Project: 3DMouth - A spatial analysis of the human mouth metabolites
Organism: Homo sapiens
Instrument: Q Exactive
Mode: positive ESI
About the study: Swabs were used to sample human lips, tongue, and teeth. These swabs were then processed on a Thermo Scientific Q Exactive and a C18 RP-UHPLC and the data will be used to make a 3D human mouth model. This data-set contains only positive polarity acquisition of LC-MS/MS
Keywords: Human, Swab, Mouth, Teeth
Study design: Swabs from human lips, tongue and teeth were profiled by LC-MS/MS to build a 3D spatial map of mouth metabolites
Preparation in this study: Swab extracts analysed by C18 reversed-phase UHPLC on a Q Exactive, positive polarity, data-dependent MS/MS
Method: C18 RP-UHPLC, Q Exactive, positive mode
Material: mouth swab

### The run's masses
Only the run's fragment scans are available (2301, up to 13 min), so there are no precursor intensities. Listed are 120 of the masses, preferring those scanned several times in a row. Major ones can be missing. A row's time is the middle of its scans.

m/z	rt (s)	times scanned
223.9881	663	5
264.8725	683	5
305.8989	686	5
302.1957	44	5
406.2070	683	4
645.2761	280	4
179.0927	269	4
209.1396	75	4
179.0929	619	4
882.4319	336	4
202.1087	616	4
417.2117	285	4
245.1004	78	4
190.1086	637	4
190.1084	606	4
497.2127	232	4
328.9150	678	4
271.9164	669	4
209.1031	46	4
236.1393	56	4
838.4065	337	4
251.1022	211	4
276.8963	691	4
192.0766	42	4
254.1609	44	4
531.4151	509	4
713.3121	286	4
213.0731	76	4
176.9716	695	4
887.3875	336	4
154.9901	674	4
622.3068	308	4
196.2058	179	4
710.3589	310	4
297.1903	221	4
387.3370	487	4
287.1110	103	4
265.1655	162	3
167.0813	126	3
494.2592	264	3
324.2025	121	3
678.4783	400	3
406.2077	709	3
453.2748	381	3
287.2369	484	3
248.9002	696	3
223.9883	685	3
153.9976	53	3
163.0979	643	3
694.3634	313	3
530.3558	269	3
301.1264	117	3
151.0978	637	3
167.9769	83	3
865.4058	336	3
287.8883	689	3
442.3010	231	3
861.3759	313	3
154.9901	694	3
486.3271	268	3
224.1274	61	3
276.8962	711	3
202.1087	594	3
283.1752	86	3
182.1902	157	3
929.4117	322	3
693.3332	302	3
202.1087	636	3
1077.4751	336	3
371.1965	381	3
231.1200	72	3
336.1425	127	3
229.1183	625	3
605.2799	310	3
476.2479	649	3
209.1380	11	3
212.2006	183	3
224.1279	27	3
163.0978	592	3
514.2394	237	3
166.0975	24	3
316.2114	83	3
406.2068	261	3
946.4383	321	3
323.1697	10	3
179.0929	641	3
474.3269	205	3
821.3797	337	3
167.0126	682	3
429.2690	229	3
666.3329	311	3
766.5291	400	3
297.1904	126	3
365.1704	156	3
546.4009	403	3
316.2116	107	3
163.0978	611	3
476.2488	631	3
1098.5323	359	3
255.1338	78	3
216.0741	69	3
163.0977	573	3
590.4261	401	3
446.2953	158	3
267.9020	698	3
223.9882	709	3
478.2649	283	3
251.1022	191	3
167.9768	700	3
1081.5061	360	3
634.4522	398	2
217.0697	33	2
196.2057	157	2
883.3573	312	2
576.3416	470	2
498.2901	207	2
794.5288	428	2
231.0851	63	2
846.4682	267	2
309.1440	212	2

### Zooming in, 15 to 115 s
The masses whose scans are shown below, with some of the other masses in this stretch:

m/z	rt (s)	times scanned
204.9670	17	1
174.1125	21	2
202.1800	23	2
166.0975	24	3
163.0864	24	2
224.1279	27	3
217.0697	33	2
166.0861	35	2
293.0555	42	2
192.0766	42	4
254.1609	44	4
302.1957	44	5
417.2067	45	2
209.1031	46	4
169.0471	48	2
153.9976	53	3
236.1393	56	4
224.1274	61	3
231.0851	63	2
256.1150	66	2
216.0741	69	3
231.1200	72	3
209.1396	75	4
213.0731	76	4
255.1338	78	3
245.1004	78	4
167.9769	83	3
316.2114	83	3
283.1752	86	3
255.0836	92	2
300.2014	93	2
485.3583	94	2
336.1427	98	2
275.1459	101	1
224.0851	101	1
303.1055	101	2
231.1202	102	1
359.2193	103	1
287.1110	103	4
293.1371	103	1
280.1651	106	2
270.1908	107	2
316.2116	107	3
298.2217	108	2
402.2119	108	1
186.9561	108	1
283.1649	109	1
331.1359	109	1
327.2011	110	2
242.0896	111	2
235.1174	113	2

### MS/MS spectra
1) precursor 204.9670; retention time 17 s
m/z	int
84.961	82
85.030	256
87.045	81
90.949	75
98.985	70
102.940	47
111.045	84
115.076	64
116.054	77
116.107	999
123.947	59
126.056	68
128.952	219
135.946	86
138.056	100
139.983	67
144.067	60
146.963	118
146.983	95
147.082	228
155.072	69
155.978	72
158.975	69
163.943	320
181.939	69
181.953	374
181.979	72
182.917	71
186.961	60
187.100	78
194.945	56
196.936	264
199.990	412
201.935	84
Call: No confident formula. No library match.

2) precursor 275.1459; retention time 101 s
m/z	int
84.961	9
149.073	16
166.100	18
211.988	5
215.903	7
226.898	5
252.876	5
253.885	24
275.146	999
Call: The ion is C11H24NaO6+. Another ion of the same compound would help confirm this.

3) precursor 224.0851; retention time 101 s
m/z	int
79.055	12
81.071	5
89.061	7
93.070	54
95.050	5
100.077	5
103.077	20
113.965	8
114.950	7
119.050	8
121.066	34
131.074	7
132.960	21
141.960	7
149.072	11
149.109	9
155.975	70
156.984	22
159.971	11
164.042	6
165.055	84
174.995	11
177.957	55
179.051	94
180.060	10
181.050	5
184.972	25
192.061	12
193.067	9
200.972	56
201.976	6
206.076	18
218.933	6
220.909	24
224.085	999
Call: Small ions: 95.050 C6H7O+, 93.070 C7H9+. No confident formula. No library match.

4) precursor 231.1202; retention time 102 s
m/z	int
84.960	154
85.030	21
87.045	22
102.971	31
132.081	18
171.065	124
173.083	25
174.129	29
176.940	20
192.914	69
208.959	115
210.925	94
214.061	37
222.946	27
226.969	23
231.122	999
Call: The ion is C9H20NaO5+. Another ion of the same compound would help confirm this.

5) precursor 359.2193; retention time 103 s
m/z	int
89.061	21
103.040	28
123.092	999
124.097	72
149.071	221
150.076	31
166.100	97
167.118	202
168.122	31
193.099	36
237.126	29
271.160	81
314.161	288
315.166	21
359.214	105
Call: Tentative composition C18H27N6O2+. (p = 0.65).
Assigned peaks:
- 314.161 C16H20N5O2+ loss of C2H7N
- 167.118 C9H15N2O+ loss of C9H12N4O
- 149.071 C8H9N2O+
- 123.092 C7H11N2+

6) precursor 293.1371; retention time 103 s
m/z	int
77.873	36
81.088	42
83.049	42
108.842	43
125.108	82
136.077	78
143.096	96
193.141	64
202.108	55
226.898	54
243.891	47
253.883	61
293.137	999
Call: Tentative composition C15H18N4NaO+. Another ion of the same compound would help confirm this.

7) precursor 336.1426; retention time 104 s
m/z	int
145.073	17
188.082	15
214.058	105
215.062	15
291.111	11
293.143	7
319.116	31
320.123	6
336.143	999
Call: Ion C16H19N5NaO2+, likely [M+Na]+ of C16H19N5O2; structure open. (p = 0.87).
Assigned peaks:
- 336.143 C16H19N5NaO2+ precursor
- 214.058 C9H9N3NaO2+ loss of C7H10N2
- 188.082 C10H10N3O+ loss of C6H9N2NaO
- 145.073 C7H10N2Na+ loss of C9H9N3O2

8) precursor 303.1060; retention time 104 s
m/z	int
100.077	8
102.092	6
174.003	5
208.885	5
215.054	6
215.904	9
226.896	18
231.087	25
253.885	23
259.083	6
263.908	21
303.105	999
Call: Tentative composition C11H20NaO8+. A better scan would help confirm this.

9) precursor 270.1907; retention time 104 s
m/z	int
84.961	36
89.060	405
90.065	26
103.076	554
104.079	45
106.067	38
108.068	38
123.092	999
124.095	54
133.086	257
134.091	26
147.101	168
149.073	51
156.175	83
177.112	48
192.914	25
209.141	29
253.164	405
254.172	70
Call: The ion is C11H28NO6+.

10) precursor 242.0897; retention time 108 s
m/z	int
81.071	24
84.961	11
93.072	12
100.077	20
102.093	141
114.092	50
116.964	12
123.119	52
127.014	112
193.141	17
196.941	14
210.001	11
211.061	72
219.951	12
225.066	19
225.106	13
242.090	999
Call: The ion is C11H13N3NaO2+. Another ion of the same compound would help confirm this.

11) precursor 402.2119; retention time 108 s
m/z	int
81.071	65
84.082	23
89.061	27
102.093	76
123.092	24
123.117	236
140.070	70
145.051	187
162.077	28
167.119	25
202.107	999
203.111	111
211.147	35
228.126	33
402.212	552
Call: Small ions: 145.051 C7H5N4+, 123.117 C9H15+. No confident formula. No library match.

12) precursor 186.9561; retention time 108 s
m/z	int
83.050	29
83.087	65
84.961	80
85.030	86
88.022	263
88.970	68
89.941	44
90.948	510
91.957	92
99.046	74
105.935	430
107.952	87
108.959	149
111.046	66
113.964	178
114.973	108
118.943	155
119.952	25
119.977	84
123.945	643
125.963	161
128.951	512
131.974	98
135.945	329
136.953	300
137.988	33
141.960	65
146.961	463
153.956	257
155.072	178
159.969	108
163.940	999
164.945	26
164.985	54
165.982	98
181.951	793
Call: Reads as inorganic or metal-containing ion. (p = 0.80)

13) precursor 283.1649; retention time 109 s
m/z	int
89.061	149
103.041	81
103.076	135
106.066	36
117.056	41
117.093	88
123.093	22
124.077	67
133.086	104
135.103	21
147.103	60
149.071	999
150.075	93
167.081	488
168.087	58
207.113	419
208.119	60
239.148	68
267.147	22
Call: Tentative composition C14H23N2O4+. (p = 0.53).
Assigned peaks:
- 207.113 C11H15N2O2+ loss of C3H8O2
- 167.081 C8H11N2O2+ loss of C6H12O2
- 149.071 C8H9N2O+ loss of C6H14O3
- 103.076 C5H11O2+ loss of C9H12N2O2

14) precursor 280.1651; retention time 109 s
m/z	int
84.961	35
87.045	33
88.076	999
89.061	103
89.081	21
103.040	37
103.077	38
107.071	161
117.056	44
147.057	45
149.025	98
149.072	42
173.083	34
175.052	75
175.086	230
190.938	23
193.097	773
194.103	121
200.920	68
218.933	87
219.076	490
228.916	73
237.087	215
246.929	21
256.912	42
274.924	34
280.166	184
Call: Small ions: 107.071 C4H11O3+, 88.076 C4H10NO+. Tentative formulas, best first: C14H22N3O3+ 0.17. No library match.

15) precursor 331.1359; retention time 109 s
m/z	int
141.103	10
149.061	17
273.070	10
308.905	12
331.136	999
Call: Tentative composition C13H24NaO8+. Another ion of the same compound would help confirm this.

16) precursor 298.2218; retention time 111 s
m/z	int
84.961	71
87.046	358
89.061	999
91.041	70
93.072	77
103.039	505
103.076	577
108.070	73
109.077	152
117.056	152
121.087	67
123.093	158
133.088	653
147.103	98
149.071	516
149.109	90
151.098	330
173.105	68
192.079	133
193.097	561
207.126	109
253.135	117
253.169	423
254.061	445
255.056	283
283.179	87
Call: Tentative composition C13H32NO6+. A better scan would help confirm this. Some main peaks are unassigned, so the spectrum may be mixed.

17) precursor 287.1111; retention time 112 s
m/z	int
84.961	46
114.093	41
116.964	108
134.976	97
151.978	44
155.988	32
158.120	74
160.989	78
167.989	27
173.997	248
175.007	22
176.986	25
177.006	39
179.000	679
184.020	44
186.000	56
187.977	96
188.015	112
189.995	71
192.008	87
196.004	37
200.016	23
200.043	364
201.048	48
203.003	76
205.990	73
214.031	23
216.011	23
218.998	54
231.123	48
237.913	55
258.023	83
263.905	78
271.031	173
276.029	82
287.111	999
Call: Tentative composition C12H16N4NaO3+. Another ion of the same compound would help confirm this.

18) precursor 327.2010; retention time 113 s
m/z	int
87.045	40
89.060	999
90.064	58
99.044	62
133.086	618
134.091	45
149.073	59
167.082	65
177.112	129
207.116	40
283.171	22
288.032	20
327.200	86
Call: Likely heptaethylene glycol, OCCOCCOCCOCCOCCOCCOCCO (C14H30O8, [M+H]+). (p = 0.82). Class: Organooxygen compounds.
Ranked candidates for C14H30O8 [M+H]+:
- heptaethylene glycol, OCCOCCOCCOCCOCCOCCOCCO, p=0.82
- not listed, p=0.18
Assigned peaks:
- 327.200 C14H31O8+ precursor
- 177.112 C8H17O4+ (piece *CCOCCOCCOCCO)
- 99.044 C5H7O2+
- 89.060 C4H9O2+ (piece *CCOCCO)

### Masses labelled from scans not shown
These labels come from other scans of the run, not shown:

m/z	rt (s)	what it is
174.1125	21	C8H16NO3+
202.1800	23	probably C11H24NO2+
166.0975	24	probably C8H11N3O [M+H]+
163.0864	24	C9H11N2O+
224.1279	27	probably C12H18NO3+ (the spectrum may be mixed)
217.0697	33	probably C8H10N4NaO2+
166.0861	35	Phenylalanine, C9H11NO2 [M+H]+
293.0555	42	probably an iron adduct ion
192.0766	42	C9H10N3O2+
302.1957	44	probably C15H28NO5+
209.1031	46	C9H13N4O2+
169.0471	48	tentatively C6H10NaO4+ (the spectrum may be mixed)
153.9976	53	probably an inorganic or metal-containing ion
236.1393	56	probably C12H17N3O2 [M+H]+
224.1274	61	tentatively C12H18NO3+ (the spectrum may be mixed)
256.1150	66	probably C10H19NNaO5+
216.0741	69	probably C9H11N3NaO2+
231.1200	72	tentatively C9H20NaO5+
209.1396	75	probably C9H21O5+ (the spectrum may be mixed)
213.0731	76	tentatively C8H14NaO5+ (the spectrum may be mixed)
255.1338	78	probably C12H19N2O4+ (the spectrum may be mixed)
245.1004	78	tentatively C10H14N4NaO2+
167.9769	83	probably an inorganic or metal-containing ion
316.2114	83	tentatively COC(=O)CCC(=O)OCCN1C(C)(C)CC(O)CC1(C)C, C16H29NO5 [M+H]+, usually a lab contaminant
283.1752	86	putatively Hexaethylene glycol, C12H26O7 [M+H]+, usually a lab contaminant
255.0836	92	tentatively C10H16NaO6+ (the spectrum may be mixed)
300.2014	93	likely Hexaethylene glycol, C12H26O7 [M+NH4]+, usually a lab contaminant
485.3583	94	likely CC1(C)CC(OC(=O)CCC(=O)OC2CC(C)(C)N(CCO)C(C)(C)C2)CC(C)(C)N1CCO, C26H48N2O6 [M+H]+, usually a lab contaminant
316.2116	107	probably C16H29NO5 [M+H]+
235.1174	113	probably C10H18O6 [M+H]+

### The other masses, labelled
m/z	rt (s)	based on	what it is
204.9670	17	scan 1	not assigned
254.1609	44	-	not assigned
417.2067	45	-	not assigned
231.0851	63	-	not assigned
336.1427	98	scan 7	probably C16H19N5O2 [M+Na]+
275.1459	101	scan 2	probably C11H24NaO6+, in a PEG-type series, so probably a contaminant
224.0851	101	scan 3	not assigned
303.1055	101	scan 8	tentatively C11H20NaO8+
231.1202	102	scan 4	probably C9H20NaO5+, in a PEG-type series, so probably a contaminant
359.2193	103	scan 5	tentatively C18H27N6O2+
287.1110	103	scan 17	tentatively C12H16N4NaO3+
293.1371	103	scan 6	tentatively C15H18N4NaO+
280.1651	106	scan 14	not assigned
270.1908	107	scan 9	probably C11H28NO6+, in a PEG-type series, so probably a contaminant
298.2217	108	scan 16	tentatively C13H32NO6+ (the spectrum may be mixed), in a PEG-type series, so probably a contaminant
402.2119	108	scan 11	not assigned
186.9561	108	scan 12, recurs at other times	probably an inorganic or metal-containing ion (perhaps background, or a peak's tail)
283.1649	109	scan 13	tentatively C14H23N2O4+
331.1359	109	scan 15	tentatively C13H24NaO8+
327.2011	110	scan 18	likely heptaethylene glycol, C14H30O8 [M+H]+, usually a lab contaminant
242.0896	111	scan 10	probably C11H13N3NaO2+